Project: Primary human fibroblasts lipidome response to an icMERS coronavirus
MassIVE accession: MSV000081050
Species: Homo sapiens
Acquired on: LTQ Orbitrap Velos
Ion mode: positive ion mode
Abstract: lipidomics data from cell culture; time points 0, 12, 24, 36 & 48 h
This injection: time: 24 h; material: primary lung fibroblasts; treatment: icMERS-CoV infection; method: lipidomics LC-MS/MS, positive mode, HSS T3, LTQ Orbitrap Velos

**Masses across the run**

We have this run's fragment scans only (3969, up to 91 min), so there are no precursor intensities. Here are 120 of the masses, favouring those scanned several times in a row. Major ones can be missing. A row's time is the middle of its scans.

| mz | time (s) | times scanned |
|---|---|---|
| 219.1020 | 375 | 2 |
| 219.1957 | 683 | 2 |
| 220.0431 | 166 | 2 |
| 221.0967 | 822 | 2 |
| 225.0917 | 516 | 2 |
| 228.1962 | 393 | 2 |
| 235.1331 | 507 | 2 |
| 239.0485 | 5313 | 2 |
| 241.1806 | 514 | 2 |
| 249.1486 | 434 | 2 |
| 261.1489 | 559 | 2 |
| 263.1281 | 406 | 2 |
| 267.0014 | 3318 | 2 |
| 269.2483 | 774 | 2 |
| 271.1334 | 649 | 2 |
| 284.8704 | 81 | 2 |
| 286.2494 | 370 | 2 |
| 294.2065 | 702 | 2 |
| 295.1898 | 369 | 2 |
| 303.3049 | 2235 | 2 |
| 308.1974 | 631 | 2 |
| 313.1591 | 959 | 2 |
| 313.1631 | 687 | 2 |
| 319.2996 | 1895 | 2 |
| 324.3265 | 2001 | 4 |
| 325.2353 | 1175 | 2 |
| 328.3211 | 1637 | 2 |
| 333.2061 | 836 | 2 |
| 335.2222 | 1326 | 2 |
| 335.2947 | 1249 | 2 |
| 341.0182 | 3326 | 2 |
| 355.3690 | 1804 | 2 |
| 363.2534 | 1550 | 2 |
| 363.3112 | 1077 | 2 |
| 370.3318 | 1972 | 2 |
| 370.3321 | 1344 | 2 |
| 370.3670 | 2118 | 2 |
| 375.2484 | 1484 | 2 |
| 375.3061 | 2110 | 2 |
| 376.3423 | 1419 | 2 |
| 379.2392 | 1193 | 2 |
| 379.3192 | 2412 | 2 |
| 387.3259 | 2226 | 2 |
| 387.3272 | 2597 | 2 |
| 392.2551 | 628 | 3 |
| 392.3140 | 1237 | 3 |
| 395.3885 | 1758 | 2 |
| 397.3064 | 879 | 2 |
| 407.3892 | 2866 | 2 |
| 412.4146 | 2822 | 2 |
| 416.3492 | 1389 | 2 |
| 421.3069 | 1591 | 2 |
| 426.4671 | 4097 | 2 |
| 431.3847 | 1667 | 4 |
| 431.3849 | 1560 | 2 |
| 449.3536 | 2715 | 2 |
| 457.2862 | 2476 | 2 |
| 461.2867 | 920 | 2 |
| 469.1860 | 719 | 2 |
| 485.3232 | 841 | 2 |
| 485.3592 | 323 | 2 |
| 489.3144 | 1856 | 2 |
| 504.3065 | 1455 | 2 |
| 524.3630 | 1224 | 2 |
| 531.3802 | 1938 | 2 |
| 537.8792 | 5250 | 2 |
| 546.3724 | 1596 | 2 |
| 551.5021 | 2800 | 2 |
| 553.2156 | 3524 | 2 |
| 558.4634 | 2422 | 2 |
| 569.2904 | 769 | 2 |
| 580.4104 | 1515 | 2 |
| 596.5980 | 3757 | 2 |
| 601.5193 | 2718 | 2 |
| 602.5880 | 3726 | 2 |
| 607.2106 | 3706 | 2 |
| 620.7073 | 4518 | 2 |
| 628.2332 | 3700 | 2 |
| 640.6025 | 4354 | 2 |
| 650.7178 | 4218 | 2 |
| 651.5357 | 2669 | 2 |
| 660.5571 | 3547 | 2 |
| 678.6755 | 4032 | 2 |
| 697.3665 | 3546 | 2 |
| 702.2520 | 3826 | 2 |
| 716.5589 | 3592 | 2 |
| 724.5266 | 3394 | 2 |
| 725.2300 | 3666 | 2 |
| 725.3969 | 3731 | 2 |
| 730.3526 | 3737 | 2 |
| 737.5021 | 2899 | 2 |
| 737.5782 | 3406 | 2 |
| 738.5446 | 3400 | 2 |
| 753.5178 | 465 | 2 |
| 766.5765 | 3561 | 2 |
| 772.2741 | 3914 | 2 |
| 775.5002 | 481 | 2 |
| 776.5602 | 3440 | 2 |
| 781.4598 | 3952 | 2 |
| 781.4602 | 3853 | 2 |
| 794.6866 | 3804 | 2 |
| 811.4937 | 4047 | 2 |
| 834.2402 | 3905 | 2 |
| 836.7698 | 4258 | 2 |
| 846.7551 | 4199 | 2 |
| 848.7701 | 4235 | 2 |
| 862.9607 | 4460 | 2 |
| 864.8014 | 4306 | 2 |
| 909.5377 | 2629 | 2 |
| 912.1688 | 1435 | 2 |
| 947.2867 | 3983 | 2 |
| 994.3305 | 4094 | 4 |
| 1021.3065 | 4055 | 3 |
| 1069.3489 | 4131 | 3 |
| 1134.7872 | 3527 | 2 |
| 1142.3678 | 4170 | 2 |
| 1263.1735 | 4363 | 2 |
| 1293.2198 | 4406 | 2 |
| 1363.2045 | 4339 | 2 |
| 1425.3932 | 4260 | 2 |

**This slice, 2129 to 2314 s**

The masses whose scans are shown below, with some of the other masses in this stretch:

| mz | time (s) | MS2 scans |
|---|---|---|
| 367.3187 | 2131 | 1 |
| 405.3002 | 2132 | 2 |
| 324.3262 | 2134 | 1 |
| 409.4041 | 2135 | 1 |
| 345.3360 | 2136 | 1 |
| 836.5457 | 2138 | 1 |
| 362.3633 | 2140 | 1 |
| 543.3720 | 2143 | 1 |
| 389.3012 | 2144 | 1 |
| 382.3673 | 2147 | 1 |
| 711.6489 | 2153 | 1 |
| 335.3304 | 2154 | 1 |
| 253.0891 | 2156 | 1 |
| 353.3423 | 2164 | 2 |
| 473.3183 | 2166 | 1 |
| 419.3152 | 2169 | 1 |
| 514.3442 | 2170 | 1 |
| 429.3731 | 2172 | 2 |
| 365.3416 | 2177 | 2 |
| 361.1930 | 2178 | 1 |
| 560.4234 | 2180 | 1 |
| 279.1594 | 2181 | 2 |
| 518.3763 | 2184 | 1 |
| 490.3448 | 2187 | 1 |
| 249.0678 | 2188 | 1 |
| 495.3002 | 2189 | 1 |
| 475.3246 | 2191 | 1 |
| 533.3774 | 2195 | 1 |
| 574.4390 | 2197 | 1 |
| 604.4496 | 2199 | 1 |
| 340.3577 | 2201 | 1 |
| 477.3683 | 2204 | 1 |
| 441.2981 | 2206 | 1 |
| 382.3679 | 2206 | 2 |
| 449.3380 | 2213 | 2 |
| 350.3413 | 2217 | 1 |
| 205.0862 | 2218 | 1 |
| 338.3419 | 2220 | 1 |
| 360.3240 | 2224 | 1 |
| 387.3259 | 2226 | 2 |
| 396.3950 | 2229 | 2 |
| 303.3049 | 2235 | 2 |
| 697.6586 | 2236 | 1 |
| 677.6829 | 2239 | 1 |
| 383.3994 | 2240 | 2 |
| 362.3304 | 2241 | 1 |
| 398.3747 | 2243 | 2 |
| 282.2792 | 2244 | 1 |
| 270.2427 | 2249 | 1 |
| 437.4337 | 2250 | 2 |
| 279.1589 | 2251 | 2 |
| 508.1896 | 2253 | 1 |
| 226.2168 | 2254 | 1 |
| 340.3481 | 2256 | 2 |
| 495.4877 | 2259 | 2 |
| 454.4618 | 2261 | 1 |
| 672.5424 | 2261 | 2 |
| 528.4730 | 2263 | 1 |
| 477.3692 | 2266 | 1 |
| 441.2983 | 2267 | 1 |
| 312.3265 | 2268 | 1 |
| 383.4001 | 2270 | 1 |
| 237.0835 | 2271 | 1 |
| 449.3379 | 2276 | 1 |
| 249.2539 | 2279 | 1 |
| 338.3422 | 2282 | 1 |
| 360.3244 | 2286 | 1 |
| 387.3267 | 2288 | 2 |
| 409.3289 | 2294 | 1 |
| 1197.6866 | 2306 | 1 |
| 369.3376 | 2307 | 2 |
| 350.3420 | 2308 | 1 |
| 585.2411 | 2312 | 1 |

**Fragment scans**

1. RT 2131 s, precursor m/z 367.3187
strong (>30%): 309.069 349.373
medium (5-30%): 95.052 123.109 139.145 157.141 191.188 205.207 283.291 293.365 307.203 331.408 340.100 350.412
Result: Ion formula probably C21H44NaO3+. Another ion of the same compound would help confirm this. Some main peaks are unassigned, so the spectrum may be mixed.

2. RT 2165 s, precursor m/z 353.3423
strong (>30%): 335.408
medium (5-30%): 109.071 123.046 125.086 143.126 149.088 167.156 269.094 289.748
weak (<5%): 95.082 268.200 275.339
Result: The ion is C23H45O2+. This scan alone may not settle the call. Some main peaks are unassigned, so the spectrum may be mixed.

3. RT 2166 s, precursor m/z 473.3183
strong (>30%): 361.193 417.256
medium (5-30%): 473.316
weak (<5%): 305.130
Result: Ion C29H46O3P+, likely [M+H]+ of C29H45O3P; structure open. Confidence 0.70. Class: Benzene and substituted derivatives.
Peak formulas, by exact mass: 305.130 = C17H22O3P+; 361.193 = C21H30O3P+; 417.256 = C25H38O3P+; 473.316 = precursor

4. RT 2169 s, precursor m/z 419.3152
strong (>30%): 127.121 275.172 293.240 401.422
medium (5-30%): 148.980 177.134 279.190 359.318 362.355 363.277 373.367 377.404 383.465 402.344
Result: Ion formula probably C26H43O4+. This scan alone may not settle the call. Some main peaks are unassigned, so the spectrum may be mixed.

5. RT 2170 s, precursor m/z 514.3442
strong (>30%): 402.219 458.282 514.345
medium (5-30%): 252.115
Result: Losses from the precursor: C4H8 to 458.282. Ranked ion formulas (unconfirmed): C31H49NO3P+, score 0.39. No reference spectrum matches.

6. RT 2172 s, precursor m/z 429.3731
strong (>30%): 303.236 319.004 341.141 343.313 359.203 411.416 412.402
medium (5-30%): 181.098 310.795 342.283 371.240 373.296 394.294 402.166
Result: The ion is C29H49O2+. This scan alone may not settle the call. Some main peaks are unassigned, so the spectrum may be mixed.

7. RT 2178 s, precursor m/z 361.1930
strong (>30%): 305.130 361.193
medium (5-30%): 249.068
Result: Ion formula probably C21H30O3P+. Confidence 0.63. Class: Benzene and substituted derivatives.
Peak formulas, by exact mass: 249.068 = C13H14O3P+; 305.130 = C17H22O3P+; 361.193 = precursor
Ranked candidates for C21H29O3P [M+H]+: CC(C)(C)c1ccc(OP(C)(=O)Oc2ccc(C(C)(C)C)cc2)cc1: 0.12; CC(C)(C)c1ccccc1OP(C)(=O)Oc1ccccc1C(C)(C)C (in silico): 0.03; not listed: 0.85

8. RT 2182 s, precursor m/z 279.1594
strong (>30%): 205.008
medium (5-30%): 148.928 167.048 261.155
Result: The ion is C16H23O4+. This scan alone may not settle the call. Some main peaks are unassigned, so the spectrum may be mixed.

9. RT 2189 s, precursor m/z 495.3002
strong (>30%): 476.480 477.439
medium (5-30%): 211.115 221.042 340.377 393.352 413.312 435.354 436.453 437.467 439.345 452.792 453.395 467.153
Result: Ion formula probably C29H45NaO3P+. Another ion of the same compound would help confirm this.

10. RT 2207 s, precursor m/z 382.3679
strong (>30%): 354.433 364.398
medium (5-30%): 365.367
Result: Ion formula probably C24H48NO2+. This scan alone may not settle the call. Some main peaks are unassigned, so the spectrum may be mixed.

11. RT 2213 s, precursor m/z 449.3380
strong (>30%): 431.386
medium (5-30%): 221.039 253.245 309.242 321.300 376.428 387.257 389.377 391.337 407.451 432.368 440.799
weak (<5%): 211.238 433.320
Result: Ion formula probably C26H45N2O4+. This scan alone may not settle the call. Some main peaks are unassigned, so the spectrum may be mixed.

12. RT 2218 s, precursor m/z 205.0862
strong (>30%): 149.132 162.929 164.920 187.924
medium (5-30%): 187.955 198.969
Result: Reads as inorganic or metal-containing ion. Confidence 0.80.

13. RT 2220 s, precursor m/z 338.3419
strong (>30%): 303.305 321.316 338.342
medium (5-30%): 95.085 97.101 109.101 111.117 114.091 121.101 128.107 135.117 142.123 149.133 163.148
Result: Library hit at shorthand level: FA 22:1 amide | C22H43NO | [M+H]+. Belongs to fatty acid amide.
Peak formulas, by exact mass: 97.101 = C7H13+; 109.101 = C8H13+; 111.117 = C8H15+; 114.091 = C6H12NO+; 121.101 = C9H13+; 128.107 = C7H14NO+; 135.117 = C10H15+; 142.123 = C8H16NO+; 149.133 = C11H17+; 163.148 = C12H19+; 303.305 = C22H39+; 321.316 = C22H41O+; 338.342 = precursor

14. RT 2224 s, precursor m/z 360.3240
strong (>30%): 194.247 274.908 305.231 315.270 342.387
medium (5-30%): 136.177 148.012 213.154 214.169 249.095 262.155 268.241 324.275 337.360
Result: Elutes with scan 13, and together they fit one molecule, C22H43NO, as [M+H]+ there and [M+Na]+ here. So this ion is probably C22H43NNaO+.

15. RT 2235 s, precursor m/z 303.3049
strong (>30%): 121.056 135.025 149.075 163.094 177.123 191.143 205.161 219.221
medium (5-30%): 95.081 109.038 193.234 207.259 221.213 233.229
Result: The ion is C22H39+. This scan alone may not settle the call. Some main peaks are unassigned, so the spectrum may be mixed.

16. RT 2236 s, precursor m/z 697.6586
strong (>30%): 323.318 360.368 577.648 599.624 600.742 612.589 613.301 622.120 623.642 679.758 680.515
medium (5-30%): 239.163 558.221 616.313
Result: The ion is C44H86N2NaO2+. Another ion of the same compound would help confirm this. Some main peaks are unassigned, so the spectrum may be mixed.

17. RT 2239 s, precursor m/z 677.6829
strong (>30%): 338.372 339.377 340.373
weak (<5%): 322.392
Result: Ion formula probably C44H87N2O2+. The selected precursor is its M+2 isotope peak.

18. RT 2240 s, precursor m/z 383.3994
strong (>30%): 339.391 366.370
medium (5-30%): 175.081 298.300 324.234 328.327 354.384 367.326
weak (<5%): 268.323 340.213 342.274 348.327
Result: Ion formula probably C24H51N2O+.

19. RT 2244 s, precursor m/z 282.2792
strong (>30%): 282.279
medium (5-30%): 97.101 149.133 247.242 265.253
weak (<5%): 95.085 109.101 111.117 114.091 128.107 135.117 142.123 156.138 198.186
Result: A weak lead: FA 18:1 amide, C18H35NO, [M+H]+. Confidence 0.60.
Peak formulas, by exact mass: 95.085 = C7H11+; 97.101 = C7H13+; 109.101 = C8H13+; 111.117 = C8H15+; 114.091 = C6H12NO+; 128.107 = C7H14NO+; 135.117 = C10H15+; 142.123 = C8H16NO+; 149.133 = C11H17+; 156.138 = C9H18NO+; 198.186 = C12H24NO+; 247.242 = C18H31+; 265.253 = C18H33O+; 282.279 = precursor

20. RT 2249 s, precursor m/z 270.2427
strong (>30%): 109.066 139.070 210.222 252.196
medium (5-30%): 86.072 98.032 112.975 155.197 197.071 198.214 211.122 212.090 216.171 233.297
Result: Ion formula probably C16H32NO2+. Some main peaks are unassigned, so the spectrum may be mixed.

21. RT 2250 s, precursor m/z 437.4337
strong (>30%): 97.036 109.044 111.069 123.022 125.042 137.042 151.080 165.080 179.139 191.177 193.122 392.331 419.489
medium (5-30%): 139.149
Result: The ion is C29H57O2+. This scan alone may not settle the call. Some main peaks are unassigned, so the spectrum may be mixed.

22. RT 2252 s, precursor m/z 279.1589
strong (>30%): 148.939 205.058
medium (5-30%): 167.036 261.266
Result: The ion is C16H23O4+. This scan alone may not settle the call. Some main peaks are unassigned, so the spectrum may be mixed.

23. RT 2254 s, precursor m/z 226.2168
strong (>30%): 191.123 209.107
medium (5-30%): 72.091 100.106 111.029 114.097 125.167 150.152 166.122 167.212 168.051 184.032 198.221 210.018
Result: Ion formula probably C14H28NO+. Another ion of the same compound would help confirm this. Some main peaks are unassigned, so the spectrum may be mixed.

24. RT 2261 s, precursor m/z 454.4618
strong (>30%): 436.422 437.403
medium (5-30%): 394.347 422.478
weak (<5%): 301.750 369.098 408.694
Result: Ion formula probably C29H60NO2+. This scan alone may not settle the call. Some main peaks are unassigned, so the spectrum may be mixed.

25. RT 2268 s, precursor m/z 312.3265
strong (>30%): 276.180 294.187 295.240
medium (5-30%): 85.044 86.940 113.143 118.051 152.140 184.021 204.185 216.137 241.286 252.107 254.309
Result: Ion formula probably C20H42NO+. Some main peaks are unassigned, so the spectrum may be mixed.

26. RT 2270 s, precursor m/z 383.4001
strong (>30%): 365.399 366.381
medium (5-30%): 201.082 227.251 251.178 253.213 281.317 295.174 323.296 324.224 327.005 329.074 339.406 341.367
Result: Ion formula probably C24H51N2O+. This scan alone may not settle the call. Some main peaks are unassigned, so the spectrum may be mixed.

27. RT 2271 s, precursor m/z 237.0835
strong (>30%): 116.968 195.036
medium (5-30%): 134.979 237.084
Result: Reads as inorganic or metal-containing ion. Confidence 0.93.

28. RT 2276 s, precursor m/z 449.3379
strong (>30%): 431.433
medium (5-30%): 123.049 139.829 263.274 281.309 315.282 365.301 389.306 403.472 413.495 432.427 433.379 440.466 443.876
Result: Ion formula probably C26H45N2O4+. This scan alone may not settle the call. Some main peaks are unassigned, so the spectrum may be mixed.

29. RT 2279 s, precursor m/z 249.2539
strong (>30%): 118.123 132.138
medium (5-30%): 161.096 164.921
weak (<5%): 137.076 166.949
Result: Low-mass fragments fit 132.138 C7H18NO+, 118.123 C6H16NO+. No formula scored well. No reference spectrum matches.

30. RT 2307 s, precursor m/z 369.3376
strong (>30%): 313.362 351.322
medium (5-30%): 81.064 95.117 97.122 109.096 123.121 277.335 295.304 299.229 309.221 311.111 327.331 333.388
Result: Ion formula probably C23H45O3+. This scan alone may not settle the call. Some main peaks are unassigned, so the spectrum may be mixed.

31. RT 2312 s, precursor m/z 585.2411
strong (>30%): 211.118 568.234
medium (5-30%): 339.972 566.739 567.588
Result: Ranked ion formulas (unconfirmed): C24H41O16+, score 0.13. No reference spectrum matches.

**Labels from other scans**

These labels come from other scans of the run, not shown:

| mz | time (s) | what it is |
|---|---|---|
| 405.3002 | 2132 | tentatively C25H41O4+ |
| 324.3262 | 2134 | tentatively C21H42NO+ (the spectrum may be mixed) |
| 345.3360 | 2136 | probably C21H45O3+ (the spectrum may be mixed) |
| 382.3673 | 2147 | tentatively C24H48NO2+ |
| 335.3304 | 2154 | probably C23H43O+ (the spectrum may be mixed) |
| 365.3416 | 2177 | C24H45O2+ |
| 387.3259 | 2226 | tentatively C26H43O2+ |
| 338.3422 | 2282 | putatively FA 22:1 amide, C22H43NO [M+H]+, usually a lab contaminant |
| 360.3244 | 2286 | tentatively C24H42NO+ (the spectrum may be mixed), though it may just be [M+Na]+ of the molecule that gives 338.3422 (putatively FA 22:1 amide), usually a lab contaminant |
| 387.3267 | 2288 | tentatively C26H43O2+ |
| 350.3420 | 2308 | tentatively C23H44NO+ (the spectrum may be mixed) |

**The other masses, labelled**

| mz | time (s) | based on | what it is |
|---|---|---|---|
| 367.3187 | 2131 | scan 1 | tentatively C21H44NaO3+ (the spectrum may be mixed) |
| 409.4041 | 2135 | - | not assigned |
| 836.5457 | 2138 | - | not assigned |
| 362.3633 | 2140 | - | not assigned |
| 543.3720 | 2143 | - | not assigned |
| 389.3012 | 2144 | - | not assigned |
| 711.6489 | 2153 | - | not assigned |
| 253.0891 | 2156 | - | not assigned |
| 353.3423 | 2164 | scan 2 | probably C23H45O2+ (the spectrum may be mixed) |
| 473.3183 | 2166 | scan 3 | probably C29H45O3P [M+H]+ |
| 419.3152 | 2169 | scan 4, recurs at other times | tentatively C26H43O4+ (the spectrum may be mixed) (perhaps background, or a peak's tail) |
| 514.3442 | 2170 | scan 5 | not assigned |
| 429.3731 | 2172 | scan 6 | probably C29H49O2+ (the spectrum may be mixed) |
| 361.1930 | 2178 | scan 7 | tentatively C21H30O3P+ |
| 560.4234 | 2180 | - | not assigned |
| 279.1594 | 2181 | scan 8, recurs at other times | probably C16H23O4+ (the spectrum may be mixed) (perhaps background, or a peak's tail) |
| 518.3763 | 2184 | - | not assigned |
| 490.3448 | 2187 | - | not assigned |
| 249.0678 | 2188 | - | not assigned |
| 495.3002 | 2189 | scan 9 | tentatively C29H45NaO3P+ |
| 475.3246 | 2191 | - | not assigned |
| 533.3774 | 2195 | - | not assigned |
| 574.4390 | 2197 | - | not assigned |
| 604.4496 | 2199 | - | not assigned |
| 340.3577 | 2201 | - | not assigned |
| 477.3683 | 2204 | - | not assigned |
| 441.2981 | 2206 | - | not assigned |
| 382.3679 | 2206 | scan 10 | tentatively C24H48NO2+ (the spectrum may be mixed) |
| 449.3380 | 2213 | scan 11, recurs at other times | tentatively C26H45N2O4+ (the spectrum may be mixed) (perhaps background, or a peak's tail) |
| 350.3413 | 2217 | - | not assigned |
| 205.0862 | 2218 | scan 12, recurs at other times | probably an inorganic or metal-containing ion (perhaps background, or a peak's tail) |
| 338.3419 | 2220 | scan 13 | putatively FA 22:1 amide, C22H43NO [M+H]+, usually a lab contaminant |
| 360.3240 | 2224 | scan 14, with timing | probably [M+Na]+ of the molecule that gives 338.3419 (putatively FA 22:1 amide), usually a lab contaminant |
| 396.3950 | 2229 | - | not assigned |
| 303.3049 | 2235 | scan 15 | probably C22H39+ (the spectrum may be mixed) |
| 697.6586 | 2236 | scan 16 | probably C44H86N2NaO2+ (the spectrum may be mixed) |
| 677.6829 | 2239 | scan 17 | perhaps an isotope peak of C44H87N2O2+ |
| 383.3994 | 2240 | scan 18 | tentatively C24H51N2O+ |
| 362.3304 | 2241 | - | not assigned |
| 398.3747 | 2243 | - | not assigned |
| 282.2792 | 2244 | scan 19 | tentatively FA 18:1 amide, C18H35NO [M+H]+, usually a lab contaminant |
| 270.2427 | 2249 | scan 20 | tentatively C16H32NO2+ (the spectrum may be mixed) |
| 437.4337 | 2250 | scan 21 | probably C29H57O2+ (the spectrum may be mixed) |
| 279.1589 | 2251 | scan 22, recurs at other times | probably C16H23O4+ (the spectrum may be mixed) (perhaps background, or a peak's tail) |
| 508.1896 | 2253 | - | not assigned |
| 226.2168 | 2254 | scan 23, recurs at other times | tentatively C14H28NO+ (the spectrum may be mixed) (perhaps background, or a peak's tail) |
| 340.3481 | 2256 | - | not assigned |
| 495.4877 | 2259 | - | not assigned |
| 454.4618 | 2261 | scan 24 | tentatively C29H60NO2+ (the spectrum may be mixed) |
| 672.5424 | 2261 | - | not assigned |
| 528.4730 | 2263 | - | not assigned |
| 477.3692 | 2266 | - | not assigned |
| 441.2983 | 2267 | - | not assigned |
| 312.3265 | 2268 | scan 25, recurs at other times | tentatively C20H42NO+ (the spectrum may be mixed) (perhaps background, or a peak's tail) |
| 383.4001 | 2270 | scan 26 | tentatively C24H51N2O+ (the spectrum may be mixed) |
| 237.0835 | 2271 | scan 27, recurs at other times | probably an inorganic or metal-containing ion (perhaps background, or a peak's tail) |
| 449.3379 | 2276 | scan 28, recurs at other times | tentatively C26H45N2O4+ (the spectrum may be mixed) (perhaps background, or a peak's tail) |
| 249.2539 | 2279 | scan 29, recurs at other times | not assigned (perhaps background, or a peak's tail) |
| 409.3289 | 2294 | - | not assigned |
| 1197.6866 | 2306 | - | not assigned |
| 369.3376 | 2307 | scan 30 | tentatively C23H45O3+ (the spectrum may be mixed) |
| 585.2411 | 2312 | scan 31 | not assigned |

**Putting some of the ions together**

- At 2220 s, 2 masses probably come from one molecule, putatively FA 22:1 amide (C22H43NO), usually a lab contaminant: 338.3419 [M+H]+ and 360.3240 [M+Na]+.